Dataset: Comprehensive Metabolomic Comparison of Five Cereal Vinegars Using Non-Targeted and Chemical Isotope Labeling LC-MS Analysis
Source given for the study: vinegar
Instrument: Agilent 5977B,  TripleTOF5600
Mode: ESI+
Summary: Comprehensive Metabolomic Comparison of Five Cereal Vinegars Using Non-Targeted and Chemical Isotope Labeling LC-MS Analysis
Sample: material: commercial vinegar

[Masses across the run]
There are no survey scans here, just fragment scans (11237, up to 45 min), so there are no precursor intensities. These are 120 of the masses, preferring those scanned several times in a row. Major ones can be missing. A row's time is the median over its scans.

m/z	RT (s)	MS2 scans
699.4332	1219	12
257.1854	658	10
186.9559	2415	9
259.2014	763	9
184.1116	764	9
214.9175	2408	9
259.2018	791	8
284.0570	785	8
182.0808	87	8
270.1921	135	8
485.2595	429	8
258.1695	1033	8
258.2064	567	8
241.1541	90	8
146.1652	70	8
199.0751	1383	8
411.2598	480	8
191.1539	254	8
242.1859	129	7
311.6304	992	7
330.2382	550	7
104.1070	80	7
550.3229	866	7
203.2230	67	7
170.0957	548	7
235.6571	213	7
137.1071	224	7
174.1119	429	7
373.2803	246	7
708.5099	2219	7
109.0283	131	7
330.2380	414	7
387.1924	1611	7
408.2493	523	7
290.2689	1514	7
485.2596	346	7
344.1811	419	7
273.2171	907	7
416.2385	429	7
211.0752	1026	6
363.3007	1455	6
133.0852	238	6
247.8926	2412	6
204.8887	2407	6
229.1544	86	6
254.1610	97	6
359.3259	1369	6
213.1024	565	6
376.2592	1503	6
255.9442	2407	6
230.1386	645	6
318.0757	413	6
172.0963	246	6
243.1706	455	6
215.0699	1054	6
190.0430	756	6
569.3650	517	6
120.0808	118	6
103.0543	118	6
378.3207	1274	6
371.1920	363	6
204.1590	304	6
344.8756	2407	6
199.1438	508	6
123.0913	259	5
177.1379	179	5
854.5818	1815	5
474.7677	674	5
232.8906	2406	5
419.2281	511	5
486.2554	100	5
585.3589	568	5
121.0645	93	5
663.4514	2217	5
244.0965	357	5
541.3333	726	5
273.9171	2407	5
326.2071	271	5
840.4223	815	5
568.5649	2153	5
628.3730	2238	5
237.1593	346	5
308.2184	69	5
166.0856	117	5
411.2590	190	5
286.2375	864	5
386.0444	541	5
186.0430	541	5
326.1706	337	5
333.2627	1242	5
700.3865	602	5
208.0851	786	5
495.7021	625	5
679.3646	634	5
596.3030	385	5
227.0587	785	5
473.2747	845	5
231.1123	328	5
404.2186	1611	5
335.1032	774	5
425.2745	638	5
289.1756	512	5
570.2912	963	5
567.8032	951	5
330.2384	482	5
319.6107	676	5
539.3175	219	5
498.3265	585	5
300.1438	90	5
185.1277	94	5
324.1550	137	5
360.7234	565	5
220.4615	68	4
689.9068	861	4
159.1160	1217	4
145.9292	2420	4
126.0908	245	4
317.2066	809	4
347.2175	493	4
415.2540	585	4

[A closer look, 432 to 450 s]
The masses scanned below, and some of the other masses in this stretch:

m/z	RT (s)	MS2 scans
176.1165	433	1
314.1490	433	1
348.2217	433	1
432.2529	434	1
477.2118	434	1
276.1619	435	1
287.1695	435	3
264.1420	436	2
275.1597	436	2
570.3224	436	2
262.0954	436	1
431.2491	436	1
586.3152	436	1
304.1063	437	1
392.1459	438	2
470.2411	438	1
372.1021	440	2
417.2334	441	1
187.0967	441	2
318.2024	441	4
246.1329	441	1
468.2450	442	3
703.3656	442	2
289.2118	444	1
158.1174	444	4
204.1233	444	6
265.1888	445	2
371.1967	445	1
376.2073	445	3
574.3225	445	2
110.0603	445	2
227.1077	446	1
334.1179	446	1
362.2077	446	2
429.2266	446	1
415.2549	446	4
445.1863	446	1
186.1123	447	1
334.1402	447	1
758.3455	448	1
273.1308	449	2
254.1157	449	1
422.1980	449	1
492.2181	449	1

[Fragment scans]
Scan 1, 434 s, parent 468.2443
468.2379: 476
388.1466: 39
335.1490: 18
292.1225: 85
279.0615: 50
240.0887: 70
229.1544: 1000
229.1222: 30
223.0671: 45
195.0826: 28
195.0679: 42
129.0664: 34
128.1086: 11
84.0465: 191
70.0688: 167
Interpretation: Fragments: 279.0615 C12H11N2O6+, 229.1544 C11H21N2O3+, 223.0671 C5H11N4O6+, 195.0679 C11H7N4+. Likely formula C21H33N5O7 ([M+H]+, ion C21H34N5O7+).
Possible structures for C21H33N5O7 [M+H]+ (probability):
0.19 CC(C)CC(NC(=O)C1CCCN1C(=O)C(CCC(N)=O)NC(=O)C1CCC(=O)N1)C(=O)O
0.07 CCC(C)C(NC(=O)C1CCCN1C(=O)C(CCC(N)=O)NC(=O)C1CCC(=O)N1)C(=O)O (in silico)
0.74 none of these

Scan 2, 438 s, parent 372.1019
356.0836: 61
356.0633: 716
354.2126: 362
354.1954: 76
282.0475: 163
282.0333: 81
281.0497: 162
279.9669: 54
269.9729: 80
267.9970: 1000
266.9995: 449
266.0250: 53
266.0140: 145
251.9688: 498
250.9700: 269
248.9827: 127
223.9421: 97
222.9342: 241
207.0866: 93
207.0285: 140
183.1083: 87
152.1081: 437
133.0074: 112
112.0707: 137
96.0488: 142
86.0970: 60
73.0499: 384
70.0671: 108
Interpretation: By mass alone: 152.1081 C9H14NO+, 86.0970 C5H12N+.

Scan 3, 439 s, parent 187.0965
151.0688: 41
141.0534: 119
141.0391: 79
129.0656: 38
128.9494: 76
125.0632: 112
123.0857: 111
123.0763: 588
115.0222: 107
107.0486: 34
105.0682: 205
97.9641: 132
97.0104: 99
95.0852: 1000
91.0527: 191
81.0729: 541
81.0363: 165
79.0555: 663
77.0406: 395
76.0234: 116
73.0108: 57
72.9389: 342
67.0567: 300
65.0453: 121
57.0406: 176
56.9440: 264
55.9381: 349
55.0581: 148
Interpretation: Tentative composition C9H15O4+. This scan alone may not settle the call. Some main peaks are unassigned, so the spectrum may be mixed.

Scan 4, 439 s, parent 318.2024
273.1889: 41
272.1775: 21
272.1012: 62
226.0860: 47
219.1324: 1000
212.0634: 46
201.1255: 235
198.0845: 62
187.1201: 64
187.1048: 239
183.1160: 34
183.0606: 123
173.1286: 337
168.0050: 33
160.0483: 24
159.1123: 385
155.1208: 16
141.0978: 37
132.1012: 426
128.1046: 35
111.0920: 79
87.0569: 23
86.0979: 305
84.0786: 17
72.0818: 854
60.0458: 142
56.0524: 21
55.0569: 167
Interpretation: By mass alone: 111.0920 C6H11N2+, 72.0818 C4H10N+.

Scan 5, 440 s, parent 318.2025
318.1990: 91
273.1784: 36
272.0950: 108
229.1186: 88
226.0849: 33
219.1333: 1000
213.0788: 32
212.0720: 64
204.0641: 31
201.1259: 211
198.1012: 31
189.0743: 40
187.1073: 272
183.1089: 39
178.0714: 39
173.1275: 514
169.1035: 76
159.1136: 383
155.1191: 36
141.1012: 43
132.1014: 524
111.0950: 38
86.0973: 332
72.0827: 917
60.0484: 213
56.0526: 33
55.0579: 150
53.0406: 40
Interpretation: Assigned ions: 229.1186 C10H17N2O4+, 219.1333 C9H19N2O4+, 187.1073 C8H15N2O3+, 159.1136 C7H15N2O2+, 132.1014 C6H14NO2+, 86.0973 C5H12N+. Likely formula C14H27N3O5 ([M+H]+, ion C14H28N3O5+).

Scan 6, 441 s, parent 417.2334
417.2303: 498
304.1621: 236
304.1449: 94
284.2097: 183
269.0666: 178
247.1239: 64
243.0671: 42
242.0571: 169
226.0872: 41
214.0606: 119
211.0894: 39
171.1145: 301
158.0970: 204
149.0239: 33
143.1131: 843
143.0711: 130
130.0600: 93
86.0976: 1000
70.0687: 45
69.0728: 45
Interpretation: Tentative composition C18H33N4O7+. This ion alone may not settle the call.

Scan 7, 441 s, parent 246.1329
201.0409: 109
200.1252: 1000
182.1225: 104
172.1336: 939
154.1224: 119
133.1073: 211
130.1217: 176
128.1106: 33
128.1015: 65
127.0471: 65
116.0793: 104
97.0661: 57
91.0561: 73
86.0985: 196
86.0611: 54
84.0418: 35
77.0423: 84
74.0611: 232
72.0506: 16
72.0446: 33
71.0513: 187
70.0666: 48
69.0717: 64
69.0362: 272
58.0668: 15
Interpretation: Tentative composition C11H20NO5+. The call may need more than this one scan.

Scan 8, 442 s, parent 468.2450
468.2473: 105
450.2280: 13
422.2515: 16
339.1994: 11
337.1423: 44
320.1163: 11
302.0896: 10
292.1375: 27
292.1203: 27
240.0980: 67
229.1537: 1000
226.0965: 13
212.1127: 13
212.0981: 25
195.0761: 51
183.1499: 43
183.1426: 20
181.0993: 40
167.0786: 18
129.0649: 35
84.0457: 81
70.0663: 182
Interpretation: Fragment formulas: 240.0980 C10H14N3O4+, 195.0761 C9H11N2O3+, 183.1499 C10H19N2O+, 70.0663 C4H8N+. Likely formula C21H33N5O7 ([M+H]+, ion C21H34N5O7+).
Possible structures for C21H33N5O7 [M+H]+ (probability):
0.19 CC(C)CC(NC(=O)C1CCCN1C(=O)C(CCC(N)=O)NC(=O)C1CCC(=O)N1)C(=O)O
0.07 CCC(C)C(NC(=O)C1CCCN1C(=O)C(CCC(N)=O)NC(=O)C1CCC(=O)N1)C(=O)O (in silico)
0.74 none of these

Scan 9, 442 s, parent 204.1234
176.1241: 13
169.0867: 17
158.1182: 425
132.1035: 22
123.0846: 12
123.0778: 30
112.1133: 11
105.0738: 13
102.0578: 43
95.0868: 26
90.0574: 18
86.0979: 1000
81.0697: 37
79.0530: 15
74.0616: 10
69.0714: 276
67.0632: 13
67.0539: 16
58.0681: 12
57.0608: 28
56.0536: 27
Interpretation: Tentative composition C9H18NO4+. This ion alone may not settle the call.

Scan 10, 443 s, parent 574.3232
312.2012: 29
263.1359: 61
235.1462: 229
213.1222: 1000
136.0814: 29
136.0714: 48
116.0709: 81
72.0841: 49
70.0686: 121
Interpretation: Assigned ions: 263.1359 C9H19N4O5+, 136.0714 C3H10N3O3+, 116.0709 C5H10NO2+. The ion is C29H44N5O7+.

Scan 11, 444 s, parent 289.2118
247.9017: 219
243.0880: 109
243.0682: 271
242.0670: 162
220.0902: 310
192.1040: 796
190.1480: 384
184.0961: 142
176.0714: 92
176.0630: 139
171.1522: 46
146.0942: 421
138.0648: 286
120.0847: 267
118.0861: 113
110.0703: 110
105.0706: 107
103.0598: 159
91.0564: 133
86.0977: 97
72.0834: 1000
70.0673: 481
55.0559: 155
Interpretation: Tentative composition C14H29N2O4+. This scan alone may not settle the call. Some main peaks are unassigned, so the spectrum may be mixed.

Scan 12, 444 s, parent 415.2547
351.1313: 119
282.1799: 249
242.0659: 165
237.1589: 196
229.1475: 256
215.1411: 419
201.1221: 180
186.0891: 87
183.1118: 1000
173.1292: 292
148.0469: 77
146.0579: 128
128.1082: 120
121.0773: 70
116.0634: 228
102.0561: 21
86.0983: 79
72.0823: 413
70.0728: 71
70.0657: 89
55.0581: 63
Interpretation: By mass alone: 128.1082 C7H14NO+, 70.0657 C4H8N+.

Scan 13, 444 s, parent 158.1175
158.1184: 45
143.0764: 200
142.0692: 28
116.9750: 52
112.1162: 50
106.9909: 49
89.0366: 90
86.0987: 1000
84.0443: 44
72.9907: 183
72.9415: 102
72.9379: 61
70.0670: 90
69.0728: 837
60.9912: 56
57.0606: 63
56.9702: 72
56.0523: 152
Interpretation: The ion is C8H16NO2+. This scan alone may not settle the call. Some main peaks are unassigned, so the spectrum may be mixed.

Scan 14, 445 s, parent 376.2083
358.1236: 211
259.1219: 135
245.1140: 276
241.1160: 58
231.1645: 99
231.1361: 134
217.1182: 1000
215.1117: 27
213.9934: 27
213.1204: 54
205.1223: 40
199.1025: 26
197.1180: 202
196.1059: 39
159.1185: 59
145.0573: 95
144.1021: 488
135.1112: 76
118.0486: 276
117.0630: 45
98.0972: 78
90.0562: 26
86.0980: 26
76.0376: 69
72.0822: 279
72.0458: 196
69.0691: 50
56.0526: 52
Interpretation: Tentative composition C16H30N3O7+. This scan alone may not settle the call.

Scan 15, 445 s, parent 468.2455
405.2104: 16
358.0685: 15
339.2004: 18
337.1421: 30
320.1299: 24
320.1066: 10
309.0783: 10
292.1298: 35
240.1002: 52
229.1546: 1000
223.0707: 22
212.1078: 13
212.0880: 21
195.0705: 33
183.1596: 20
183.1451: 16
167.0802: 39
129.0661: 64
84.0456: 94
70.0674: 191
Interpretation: Assigned ions: 229.1546 C11H21N2O3+, 129.0661 C5H9N2O2+, 84.0456 C4H6NO+. Likely formula C21H33N5O7 ([M+H]+, ion C21H34N5O7+).
Possible structures for C21H33N5O7 [M+H]+ (probability):
0.19 CC(C)CC(NC(=O)C1CCCN1C(=O)C(CCC(N)=O)NC(=O)C1CCC(=O)N1)C(=O)O
0.07 CCC(C)C(NC(=O)C1CCCN1C(=O)C(CCC(N)=O)NC(=O)C1CCC(=O)N1)C(=O)O (in silico)
0.74 none of these

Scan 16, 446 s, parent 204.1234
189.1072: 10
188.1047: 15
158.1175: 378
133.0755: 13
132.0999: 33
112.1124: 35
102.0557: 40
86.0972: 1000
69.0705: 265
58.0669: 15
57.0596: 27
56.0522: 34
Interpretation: Fragment formulas: 158.1175 C8H16NO2+, 102.0557 C4H8NO2+, 86.0972 C5H12N+, 69.0705 C5H9+. The ion is C9H18NO4+.

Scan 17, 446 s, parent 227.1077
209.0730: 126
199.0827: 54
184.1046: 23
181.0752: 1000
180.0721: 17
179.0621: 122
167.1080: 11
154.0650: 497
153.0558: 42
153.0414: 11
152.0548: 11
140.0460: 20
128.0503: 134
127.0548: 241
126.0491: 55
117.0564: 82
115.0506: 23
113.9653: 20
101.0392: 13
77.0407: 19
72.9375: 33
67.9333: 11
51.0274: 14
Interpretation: By mass alone: 127.0548 C10H7+.

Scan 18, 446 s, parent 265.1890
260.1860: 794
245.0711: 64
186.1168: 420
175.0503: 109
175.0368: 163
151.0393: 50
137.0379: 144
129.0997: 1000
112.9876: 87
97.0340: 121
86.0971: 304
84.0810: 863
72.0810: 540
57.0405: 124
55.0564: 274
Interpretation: By mass alone: 86.0971 C5H12N+, 84.0810 C5H10N+, 72.0810 C4H10N+.

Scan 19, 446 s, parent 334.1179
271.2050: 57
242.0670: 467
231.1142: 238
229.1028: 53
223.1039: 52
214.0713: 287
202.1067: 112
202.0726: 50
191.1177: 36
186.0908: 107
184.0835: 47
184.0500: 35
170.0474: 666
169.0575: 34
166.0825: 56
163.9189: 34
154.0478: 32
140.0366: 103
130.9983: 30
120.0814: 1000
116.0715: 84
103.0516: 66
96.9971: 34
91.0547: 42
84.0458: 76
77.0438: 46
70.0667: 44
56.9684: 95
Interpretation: By mass alone: 120.0814 C8H10N+, 116.0715 C5H10NO2+.

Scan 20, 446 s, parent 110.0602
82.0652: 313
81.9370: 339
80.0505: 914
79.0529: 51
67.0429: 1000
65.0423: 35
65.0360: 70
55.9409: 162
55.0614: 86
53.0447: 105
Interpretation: Mass differences fit CO to 82.0652, CH2O to 80.0505. By mass alone: 82.0652 C5H8N+, 80.0505 C5H6N+.

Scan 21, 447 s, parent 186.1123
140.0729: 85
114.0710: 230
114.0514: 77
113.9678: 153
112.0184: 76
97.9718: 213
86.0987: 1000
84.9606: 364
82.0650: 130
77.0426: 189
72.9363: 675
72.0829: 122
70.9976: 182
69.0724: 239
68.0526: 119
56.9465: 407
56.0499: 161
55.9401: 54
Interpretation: Fragments: 82.0650 C5H8N+, 56.0499 C3H6N+. Tentative composition C9H16NO3+. Some main peaks are unassigned, so the spectrum may be mixed.

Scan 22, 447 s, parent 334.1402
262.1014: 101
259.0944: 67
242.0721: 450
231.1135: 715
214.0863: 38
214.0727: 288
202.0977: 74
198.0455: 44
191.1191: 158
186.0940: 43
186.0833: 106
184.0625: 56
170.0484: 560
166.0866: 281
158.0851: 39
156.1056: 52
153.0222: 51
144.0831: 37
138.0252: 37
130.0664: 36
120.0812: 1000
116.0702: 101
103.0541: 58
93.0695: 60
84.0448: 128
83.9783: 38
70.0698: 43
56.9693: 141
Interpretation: By mass alone: 120.0812 C8H10N+, 116.0702 C5H10NO2+, 103.0541 C8H7+, 93.0695 C7H9+, 84.0448 C4H6NO+.

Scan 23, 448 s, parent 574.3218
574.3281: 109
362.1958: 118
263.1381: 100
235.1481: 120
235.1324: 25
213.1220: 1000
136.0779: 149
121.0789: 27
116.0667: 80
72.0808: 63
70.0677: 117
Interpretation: Assigned product ions: 362.1958 C20H28NO5+, 235.1481 C18H19+, 72.0808 C4H10N+. Likely formula C29H43N5O7 ([M+H]+, ion C29H44N5O7+). Class: Polypeptides.

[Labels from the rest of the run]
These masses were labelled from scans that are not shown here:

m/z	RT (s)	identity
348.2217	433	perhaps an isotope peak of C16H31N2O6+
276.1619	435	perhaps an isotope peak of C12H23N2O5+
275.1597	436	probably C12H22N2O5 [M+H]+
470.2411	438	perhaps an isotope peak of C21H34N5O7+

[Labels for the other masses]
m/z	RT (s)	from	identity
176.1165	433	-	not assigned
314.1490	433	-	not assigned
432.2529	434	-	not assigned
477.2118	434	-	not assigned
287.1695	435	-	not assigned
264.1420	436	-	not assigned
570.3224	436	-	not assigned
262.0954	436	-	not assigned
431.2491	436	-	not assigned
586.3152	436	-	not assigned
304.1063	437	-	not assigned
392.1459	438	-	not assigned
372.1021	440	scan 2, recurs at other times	not assigned (perhaps background, or a peak's tail)
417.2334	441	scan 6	tentatively C18H33N4O7+
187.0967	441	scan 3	tentatively C9H15O4+ (the spectrum may be mixed)
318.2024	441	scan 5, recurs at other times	probably C14H27N3O5 [M+H]+ (perhaps background, or a peak's tail)
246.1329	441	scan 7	tentatively C11H20NO5+
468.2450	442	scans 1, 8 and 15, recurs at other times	probably C21H33N5O7 [M+H]+ (perhaps background, or a peak's tail)
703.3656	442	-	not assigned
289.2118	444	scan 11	tentatively C14H29N2O4+ (the spectrum may be mixed)
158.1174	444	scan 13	probably C8H16NO2+ (the spectrum may be mixed)
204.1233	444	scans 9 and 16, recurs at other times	tentatively C9H18NO4+ (perhaps background, or a peak's tail)
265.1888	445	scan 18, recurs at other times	not assigned (perhaps background, or a peak's tail)
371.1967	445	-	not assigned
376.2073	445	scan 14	tentatively C16H30N3O7+
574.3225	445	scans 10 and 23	probably C29H43N5O7 [M+H]+
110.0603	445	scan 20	not assigned
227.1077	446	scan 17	not assigned
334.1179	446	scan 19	not assigned
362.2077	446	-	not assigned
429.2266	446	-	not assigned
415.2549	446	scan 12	not assigned
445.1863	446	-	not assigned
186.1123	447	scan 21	tentatively C9H16NO3+ (the spectrum may be mixed)
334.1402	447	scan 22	not assigned
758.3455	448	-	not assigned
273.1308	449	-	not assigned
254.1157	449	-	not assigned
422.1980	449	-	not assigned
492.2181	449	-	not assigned